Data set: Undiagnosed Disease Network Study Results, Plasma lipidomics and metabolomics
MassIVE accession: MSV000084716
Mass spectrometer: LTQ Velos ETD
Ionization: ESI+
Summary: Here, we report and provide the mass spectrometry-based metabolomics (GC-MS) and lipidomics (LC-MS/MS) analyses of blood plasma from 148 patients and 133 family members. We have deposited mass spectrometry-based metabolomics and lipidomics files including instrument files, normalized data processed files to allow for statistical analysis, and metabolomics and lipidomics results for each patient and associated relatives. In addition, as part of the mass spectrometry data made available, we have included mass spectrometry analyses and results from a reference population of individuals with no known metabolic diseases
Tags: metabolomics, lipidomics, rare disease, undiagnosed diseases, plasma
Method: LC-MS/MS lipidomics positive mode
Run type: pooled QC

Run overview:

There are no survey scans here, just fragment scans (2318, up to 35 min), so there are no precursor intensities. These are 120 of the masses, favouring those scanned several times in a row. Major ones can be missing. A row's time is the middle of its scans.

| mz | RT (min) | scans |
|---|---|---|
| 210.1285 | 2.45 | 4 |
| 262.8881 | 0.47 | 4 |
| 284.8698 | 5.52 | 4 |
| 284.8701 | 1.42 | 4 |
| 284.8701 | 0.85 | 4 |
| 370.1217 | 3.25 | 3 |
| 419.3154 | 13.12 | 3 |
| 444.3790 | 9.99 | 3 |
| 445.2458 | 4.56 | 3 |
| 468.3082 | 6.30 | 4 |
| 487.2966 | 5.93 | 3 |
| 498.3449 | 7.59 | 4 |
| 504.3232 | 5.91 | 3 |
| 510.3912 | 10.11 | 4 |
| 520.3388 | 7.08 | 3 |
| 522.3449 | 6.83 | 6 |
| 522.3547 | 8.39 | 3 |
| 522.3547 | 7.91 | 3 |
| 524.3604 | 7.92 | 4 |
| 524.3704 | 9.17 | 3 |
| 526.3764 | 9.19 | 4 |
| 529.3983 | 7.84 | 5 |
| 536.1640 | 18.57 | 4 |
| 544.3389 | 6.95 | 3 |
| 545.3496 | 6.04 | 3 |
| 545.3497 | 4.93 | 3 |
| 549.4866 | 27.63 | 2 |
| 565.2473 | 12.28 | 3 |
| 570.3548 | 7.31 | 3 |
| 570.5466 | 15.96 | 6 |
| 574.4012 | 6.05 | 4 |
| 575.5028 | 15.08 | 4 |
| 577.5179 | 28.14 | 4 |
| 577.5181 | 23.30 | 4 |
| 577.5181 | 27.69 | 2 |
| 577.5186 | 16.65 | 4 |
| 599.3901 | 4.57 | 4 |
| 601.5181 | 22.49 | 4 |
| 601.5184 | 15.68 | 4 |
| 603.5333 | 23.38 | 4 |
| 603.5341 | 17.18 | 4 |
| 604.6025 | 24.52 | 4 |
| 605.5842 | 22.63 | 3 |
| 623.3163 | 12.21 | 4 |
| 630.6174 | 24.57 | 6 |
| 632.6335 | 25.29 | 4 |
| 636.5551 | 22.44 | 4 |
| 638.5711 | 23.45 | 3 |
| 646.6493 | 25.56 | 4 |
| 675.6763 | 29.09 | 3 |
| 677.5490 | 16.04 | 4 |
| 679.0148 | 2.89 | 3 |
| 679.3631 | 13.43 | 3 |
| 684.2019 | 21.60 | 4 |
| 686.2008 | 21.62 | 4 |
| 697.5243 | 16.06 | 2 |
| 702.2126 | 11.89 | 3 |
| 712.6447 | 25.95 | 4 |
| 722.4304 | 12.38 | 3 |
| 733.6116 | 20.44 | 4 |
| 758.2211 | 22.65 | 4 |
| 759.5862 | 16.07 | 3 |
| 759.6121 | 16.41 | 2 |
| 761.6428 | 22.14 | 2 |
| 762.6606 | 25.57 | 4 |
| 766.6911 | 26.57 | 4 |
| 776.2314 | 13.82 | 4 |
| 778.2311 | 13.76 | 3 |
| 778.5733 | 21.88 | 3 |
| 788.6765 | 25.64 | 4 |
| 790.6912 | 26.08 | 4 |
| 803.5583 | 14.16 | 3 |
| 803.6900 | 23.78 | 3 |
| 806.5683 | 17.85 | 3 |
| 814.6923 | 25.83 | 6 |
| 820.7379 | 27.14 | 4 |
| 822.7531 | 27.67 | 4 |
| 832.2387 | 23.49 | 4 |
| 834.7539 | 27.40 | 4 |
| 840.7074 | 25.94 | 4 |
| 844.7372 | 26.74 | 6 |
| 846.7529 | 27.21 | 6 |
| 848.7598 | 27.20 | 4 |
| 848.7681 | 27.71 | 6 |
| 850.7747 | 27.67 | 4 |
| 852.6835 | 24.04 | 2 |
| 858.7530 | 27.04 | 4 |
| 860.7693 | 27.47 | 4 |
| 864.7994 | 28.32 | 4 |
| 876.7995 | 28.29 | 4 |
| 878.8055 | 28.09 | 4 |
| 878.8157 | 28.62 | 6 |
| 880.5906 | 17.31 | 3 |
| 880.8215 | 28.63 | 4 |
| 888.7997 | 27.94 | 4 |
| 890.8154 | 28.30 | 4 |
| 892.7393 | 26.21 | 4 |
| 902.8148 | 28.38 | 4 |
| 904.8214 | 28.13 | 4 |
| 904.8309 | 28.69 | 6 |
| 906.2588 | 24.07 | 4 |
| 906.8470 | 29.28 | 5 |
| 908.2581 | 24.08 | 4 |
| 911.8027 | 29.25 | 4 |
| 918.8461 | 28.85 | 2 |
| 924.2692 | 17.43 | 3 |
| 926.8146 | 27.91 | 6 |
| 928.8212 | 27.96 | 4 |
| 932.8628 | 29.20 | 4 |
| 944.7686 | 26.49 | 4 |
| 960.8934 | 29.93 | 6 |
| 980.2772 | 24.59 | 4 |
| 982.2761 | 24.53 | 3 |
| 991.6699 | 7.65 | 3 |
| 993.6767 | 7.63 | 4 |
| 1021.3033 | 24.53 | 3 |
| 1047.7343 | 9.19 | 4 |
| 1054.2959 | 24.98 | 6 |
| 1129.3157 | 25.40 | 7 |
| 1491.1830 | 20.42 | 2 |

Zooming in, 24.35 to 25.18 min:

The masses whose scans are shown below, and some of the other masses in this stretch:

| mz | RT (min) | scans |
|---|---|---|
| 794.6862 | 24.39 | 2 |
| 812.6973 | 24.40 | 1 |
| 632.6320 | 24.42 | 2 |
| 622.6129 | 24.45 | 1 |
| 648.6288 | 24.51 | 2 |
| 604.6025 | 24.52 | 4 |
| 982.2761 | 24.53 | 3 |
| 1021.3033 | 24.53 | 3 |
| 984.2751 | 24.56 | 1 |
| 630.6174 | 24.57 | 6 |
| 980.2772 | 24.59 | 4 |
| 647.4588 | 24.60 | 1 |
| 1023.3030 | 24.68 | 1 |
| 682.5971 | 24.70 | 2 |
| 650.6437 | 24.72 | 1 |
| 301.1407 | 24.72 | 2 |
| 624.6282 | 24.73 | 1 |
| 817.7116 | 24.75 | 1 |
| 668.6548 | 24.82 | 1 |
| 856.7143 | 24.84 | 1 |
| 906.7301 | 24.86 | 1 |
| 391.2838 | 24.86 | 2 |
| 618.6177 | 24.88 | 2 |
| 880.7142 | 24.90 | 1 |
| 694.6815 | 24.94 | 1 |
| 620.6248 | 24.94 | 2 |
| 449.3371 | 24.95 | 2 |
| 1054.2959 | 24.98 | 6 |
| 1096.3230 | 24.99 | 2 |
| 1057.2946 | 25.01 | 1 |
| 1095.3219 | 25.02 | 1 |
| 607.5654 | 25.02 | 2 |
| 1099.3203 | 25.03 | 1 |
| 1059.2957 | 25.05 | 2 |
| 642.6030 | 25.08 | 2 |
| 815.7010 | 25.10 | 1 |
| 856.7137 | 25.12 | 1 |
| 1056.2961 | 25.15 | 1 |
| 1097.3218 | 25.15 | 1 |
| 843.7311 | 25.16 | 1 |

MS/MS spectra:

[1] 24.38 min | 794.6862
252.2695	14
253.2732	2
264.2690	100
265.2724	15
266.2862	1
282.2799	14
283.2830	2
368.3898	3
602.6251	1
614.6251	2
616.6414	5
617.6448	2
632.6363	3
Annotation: Ion C48H92NO7+, likely [M+H-H2O]+ of C48H93NO8; structure open. Likely class: Sphingolipids.
Peaks:
616.6414 C42H82NO+
282.2799 C18H36NO+
264.2690 C18H34N+
252.2695 C17H34N+

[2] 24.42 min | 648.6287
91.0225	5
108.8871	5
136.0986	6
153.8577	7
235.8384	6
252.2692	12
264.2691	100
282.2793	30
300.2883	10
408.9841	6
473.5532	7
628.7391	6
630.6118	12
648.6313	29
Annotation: The fragments point to ceramide: Cer 18:1;O2/24:1, C42H81NO3, [M+H]+.
Peaks:
648.6313 C42H82NO3+ precursor
282.2793 C18H36NO+
264.2691 C18H34N+
252.2692 C17H34N+

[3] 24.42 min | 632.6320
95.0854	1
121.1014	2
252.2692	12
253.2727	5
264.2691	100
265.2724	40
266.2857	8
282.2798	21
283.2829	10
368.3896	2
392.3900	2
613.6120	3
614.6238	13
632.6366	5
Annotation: Level 3: Cer 18:1;O2/24:0 | C42H83NO3 | [M+H-H2O]+.
Peaks:
632.6366 C42H82NO2+ precursor
614.6238 C42H80NO+ (H2O lost)
282.2798 C18H36NO+
264.2691 C18H34N+
252.2692 C17H34N+

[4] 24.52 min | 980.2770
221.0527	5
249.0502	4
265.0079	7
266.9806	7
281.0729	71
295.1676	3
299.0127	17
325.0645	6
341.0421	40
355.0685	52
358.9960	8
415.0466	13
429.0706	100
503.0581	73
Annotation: Ion C45H51NNaO22+, likely [M+Na]+ of C45H51NO22; structure open. This scan alone may not settle the call.
Peaks:
503.0581 C24H16NaO11+
355.0685 C18H13NO7+•
341.0421 C19H10NaO5+
299.0127 C7H9NO12+•

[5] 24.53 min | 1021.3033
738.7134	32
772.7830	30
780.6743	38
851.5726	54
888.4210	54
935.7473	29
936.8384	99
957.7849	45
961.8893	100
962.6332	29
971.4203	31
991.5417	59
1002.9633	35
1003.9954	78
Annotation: Tentative composition C47H54N2NaO22+. This ion alone may not settle the call. Much of the strong signal is not assigned to this ion.

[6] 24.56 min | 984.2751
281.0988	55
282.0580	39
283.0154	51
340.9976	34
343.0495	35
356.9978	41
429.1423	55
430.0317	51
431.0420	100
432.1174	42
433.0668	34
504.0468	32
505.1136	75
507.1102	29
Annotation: Reads as siloxane background ion. This scan alone may not settle the call.

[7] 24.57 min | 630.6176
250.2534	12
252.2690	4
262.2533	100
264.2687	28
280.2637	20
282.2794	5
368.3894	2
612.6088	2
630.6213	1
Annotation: Appears at about the same time as scan 2, and together they fit one molecule, C42H81NO3, as [M+H]+ there and [M+H-H2O]+ here. That would make the ion C42H80NO2+.
Peaks:
630.6213 C42H80NO2+ precursor
282.2794 C18H36NO+
280.2637 C18H34NO+
264.2687 C18H34N+
262.2533 C18H32N+
250.2534 C17H32N+

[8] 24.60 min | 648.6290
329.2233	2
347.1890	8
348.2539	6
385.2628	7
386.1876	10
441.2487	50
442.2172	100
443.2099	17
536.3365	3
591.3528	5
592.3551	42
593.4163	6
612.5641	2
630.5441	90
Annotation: Composition C42H82NO3+; not identified further. This scan alone may not settle the call. Much of the strong signal is not assigned to this ion.

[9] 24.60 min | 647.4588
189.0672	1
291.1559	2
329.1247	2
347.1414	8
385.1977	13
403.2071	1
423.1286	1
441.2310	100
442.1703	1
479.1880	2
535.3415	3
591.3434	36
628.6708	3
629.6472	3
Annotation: Composition C42H64O3P+; not identified further. This scan alone may not settle the call. Much of the strong signal is not assigned to this ion.

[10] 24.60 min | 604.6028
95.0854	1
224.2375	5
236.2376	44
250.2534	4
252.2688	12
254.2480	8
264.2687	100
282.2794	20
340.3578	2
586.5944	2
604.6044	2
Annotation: Lipid: Cer 40:1;O2 (C40H79NO3, [M+H-H2O]+).
Peaks:
604.6044 C40H78NO2+ precursor
282.2794 C18H36NO+
264.2687 C18H34N+
254.2480 C16H32NO+
252.2688 C17H34N+
250.2534 C17H32N+
236.2376 C16H30N+
224.2375 C15H30N+

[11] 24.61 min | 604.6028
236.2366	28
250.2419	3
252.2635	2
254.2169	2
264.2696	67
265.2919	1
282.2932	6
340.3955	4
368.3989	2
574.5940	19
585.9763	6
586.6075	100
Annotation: Lipid: Cer 40:1;O2 (C40H79NO3, [M+H-H2O]+).
Peaks:
574.5940 C39H76NO+ (CH2O lost)
264.2696 C18H34N+
236.2366 C16H30N+

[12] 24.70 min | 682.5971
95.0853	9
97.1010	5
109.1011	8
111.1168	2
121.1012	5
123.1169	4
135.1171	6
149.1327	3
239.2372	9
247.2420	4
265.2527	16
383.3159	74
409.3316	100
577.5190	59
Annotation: Ion C41H80NO6+, likely [M+NH4]+ of C41H76O6; structure open. Likely class: Glycerolipids.
Peaks:
577.5190 C37H69O4+
409.3316 C25H45O4+
383.3159 C23H43O4+
265.2527 C18H33O+
247.2420 C18H31+
239.2372 C16H31O+
135.1171 C10H15+
121.1012 C9H13+
109.1011 C8H13+
97.1010 C7H13+
95.0853 C7H11+

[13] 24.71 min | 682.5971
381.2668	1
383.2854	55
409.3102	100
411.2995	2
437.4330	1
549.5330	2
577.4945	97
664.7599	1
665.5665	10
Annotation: Tentative composition C41H80NO6+. This scan alone may not settle the call. Much of the strong signal is not assigned to this ion.

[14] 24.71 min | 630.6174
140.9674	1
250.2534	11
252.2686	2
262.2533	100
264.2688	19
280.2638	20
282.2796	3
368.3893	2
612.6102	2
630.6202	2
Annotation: This mass peaks at the same time as that of scan 2, and the two masses fit one molecule, C42H81NO3, as [M+H]+ there and [M+H-H2O]+ here. That would make the ion C42H80NO2+.
Peaks:
630.6202 C42H80NO2+ precursor
280.2638 C18H34NO+
264.2688 C18H34N+
262.2533 C18H32N+
250.2534 C17H32N+

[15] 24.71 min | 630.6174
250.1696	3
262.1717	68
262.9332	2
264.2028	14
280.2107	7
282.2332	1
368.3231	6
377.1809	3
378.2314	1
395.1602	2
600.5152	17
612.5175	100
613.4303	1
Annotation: This mass peaks at the same time as that of scan 2, and together they fit one molecule, C42H81NO3, as [M+H]+ there and [M+H-H2O]+ here. The ion is then C42H80NO2+.

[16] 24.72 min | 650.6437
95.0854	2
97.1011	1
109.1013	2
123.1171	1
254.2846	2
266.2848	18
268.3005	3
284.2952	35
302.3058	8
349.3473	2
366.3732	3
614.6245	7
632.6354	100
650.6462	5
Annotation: A weak lead: Cer 42:1;O2, C42H83NO3, [M+H]+.
Peaks:
650.6462 C42H84NO3+ precursor
632.6354 C42H82NO2+ (H2O lost)
614.6245 C42H80NO+ (2 H2O lost)
302.3058 C18H40NO2+
284.2952 C18H38NO+
266.2848 C18H36N+

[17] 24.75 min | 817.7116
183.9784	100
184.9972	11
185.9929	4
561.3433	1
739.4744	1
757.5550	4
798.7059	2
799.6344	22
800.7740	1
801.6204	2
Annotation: Tentative composition C47H98N2O6P+. This scan alone may not settle the call.

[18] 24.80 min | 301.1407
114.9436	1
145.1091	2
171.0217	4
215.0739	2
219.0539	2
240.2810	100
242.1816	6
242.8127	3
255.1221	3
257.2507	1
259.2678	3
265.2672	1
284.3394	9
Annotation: Tentative composition C16H22NaO4+. This scan alone may not settle the call. Much of the strong signal is not assigned to this ion.

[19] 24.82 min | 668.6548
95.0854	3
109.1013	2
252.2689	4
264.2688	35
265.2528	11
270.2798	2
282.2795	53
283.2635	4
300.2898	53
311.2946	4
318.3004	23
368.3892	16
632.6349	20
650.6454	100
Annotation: Probably Cer 42:0;O3, C42H85NO4, as [M+H]+.
Peaks:
650.6454 C42H84NO3+ (H2O lost)
632.6349 C42H82NO2+ (2 H2O lost)
368.3892 C24H50NO+
318.3004 C18H40NO3+
300.2898 C18H38NO2+
282.2795 C18H36NO+
265.2528 C18H33O+
264.2688 C18H34N+
252.2689 C17H34N+

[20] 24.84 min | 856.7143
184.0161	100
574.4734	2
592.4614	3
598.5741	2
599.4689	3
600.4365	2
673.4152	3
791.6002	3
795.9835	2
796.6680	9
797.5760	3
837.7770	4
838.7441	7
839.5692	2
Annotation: A weak lead: PC O-42:2, C50H98NO7P, [M+H]+. This scan alone may not settle the call.
Peaks:
184.0161 C7H7NO3P+

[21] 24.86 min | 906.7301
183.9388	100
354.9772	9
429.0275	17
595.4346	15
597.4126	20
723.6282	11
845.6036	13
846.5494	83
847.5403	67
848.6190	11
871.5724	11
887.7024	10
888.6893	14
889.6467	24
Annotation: Tentative composition C54H101NO7P+. This scan alone may not settle the call. Much of the strong signal is not assigned to this ion.

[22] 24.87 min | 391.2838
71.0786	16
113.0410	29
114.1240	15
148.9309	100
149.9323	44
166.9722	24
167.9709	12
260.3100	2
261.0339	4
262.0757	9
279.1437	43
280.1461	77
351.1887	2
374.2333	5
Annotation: Composition C24H39O4+; not identified further. This scan alone may not settle the call. Much of the strong signal is not assigned to this ion.

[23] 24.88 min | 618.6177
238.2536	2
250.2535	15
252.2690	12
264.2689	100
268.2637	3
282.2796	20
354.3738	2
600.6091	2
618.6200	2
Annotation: Lipid: Cer 18:1;O2/23:0 (C41H81NO3, [M+H-H2O]+).
Peaks:
618.6200 C41H80NO2+ precursor
282.2796 C18H36NO+
264.2689 C18H34N+
252.2690 C17H34N+
250.2535 C17H32N+

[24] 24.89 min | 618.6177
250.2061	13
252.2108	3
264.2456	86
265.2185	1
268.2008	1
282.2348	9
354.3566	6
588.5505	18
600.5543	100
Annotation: Composition C41H80NO2+; not identified further. This scan alone may not settle the call. Much of the strong signal is not assigned to this ion.

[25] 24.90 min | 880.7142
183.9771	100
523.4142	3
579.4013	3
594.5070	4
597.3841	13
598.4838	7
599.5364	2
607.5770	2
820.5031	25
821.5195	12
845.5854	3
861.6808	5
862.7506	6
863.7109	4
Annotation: Tentative composition C52H99NO7P+. This scan alone may not settle the call.

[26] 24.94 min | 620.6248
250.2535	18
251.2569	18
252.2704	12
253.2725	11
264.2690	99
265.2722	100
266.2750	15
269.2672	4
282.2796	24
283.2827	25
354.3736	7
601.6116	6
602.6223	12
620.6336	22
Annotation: Tentative composition C41H80NO2+. What was isolated is the M+2 isotope of that ion.

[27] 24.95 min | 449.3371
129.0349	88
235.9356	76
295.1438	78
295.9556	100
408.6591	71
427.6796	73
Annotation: Tentative composition C26H45N2O4+. This scan alone may not settle the call.

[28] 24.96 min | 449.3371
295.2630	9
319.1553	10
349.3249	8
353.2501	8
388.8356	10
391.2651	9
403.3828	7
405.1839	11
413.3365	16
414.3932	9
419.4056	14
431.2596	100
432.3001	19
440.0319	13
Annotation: Tentative composition C26H45N2O4+. This scan alone may not settle the call. Much of the strong signal is not assigned to this ion.

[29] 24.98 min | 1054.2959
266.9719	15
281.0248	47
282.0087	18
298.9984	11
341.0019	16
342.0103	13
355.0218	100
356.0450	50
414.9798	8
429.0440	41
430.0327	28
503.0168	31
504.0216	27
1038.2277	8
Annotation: Reads as siloxane background ion. This scan alone may not settle the call.

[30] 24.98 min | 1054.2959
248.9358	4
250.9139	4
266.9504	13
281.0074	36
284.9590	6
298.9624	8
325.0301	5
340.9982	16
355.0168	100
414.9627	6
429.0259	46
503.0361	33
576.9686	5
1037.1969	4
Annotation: Reads as siloxane background ion. This scan alone may not settle the call.

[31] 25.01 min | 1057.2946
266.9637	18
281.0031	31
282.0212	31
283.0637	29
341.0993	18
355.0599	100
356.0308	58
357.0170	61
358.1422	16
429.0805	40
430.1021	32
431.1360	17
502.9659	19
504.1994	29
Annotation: Reads as siloxane background ion. This scan alone may not settle the call.

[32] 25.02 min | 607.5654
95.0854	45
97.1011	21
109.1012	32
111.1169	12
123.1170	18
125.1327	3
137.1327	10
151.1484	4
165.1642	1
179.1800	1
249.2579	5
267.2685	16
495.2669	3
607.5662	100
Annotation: Composition C39H75O4+; not identified further. Likely class: Glycerolipids.
Peaks:
607.5662 C39H75O4+ precursor
267.2685 C18H35O+
249.2579 C18H33+
151.1484 C11H19+
137.1327 C10H17+
125.1327 C9H17+
123.1170 C9H15+
111.1169 C8H15+
109.1012 C8H13+
97.1011 C7H13+
95.0854 C7H11+

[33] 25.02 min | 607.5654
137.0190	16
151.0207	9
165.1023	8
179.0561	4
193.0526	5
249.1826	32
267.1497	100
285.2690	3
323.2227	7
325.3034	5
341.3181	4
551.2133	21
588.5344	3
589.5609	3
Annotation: Composition C39H75O4+; not identified further. This scan alone may not settle the call. Much of the strong signal is not assigned to this ion.

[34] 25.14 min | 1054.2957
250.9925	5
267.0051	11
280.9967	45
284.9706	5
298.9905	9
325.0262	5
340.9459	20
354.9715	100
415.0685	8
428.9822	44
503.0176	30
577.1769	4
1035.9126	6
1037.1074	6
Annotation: Reads as siloxane background ion. This scan alone may not settle the call.

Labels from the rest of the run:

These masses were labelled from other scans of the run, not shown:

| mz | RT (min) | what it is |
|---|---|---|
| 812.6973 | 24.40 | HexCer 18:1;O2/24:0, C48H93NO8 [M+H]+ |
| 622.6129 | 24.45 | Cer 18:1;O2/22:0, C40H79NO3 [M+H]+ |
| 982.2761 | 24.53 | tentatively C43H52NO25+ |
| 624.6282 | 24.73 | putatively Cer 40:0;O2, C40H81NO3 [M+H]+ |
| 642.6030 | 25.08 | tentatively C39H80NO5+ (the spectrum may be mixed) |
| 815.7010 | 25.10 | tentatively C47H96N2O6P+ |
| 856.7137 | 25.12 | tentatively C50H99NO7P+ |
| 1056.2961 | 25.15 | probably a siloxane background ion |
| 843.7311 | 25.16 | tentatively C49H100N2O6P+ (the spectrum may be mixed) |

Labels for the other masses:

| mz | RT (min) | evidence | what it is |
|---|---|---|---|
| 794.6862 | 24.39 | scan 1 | probably C48H93NO8 [M+H-H2O]+ |
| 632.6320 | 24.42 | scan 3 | Cer 18:1;O2/24:0, C42H83NO3 [M+H-H2O]+ |
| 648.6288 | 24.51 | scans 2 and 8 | Cer 18:1;O2/24:1, C42H81NO3 [M+H]+ |
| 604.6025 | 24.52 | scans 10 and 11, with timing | probably [M+H-H2O]+ of the molecule that gives 622.6129 (Cer 18:1;O2/22:0) |
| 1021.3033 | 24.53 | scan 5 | tentatively C47H54N2NaO22+ (the spectrum may be mixed) |
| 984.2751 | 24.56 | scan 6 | probably a siloxane background ion |
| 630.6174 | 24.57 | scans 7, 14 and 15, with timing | probably [M+H-H2O]+ of the molecule that gives 648.6288 (Cer 18:1;O2/24:1) |
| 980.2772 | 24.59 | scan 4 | probably C45H51NO22 [M+Na]+ |
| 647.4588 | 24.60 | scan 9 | probably C42H64O3P+ (the spectrum may be mixed) |
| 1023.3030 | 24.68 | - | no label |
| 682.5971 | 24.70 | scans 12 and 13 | probably C41H76O6 [M+NH4]+ |
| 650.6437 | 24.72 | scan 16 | tentatively Cer 42:1;O2, C42H83NO3 [M+H]+ |
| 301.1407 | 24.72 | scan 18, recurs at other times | tentatively C16H22NaO4+ (the spectrum may be mixed) (perhaps background, or a peak's tail) |
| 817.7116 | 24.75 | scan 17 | tentatively C47H98N2O6P+ |
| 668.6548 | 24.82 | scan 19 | likely Cer 42:0;O3, C42H85NO4 [M+H]+ |
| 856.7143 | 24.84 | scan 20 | tentatively PC O-42:2, C50H98NO7P [M+H]+ |
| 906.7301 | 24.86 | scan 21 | tentatively C54H101NO7P+ (the spectrum may be mixed) |
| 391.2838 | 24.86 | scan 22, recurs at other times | probably C24H39O4+ (the spectrum may be mixed) (perhaps background, or a peak's tail) |
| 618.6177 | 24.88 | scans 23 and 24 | Cer 18:1;O2/23:0, C41H81NO3 [M+H-H2O]+ |
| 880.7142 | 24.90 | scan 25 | tentatively C52H99NO7P+ |
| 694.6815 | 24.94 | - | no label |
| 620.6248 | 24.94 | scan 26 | perhaps an isotope peak of C41H80NO2+ |
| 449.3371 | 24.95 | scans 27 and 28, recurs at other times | tentatively C26H45N2O4+ (perhaps background, or a peak's tail) |
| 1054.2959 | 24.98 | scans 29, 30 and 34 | probably a siloxane background ion |
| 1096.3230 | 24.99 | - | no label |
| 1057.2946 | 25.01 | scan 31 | probably a siloxane background ion |
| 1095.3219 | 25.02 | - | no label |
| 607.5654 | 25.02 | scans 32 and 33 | C39H75O4+ |
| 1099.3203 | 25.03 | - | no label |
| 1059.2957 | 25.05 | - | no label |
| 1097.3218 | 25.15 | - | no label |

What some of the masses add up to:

- At 24.45 min, 2 masses probably come from one molecule, Cer 18:1;O2/22:0 (C40H79NO3): 622.6129 [M+H]+ and 604.6025 [M+H-H2O]+.
- At 24.51 min, 2 masses probably come from one molecule, Cer 18:1;O2/24:1 (C42H81NO3): 648.6288 [M+H]+ and 630.6174 [M+H-H2O]+.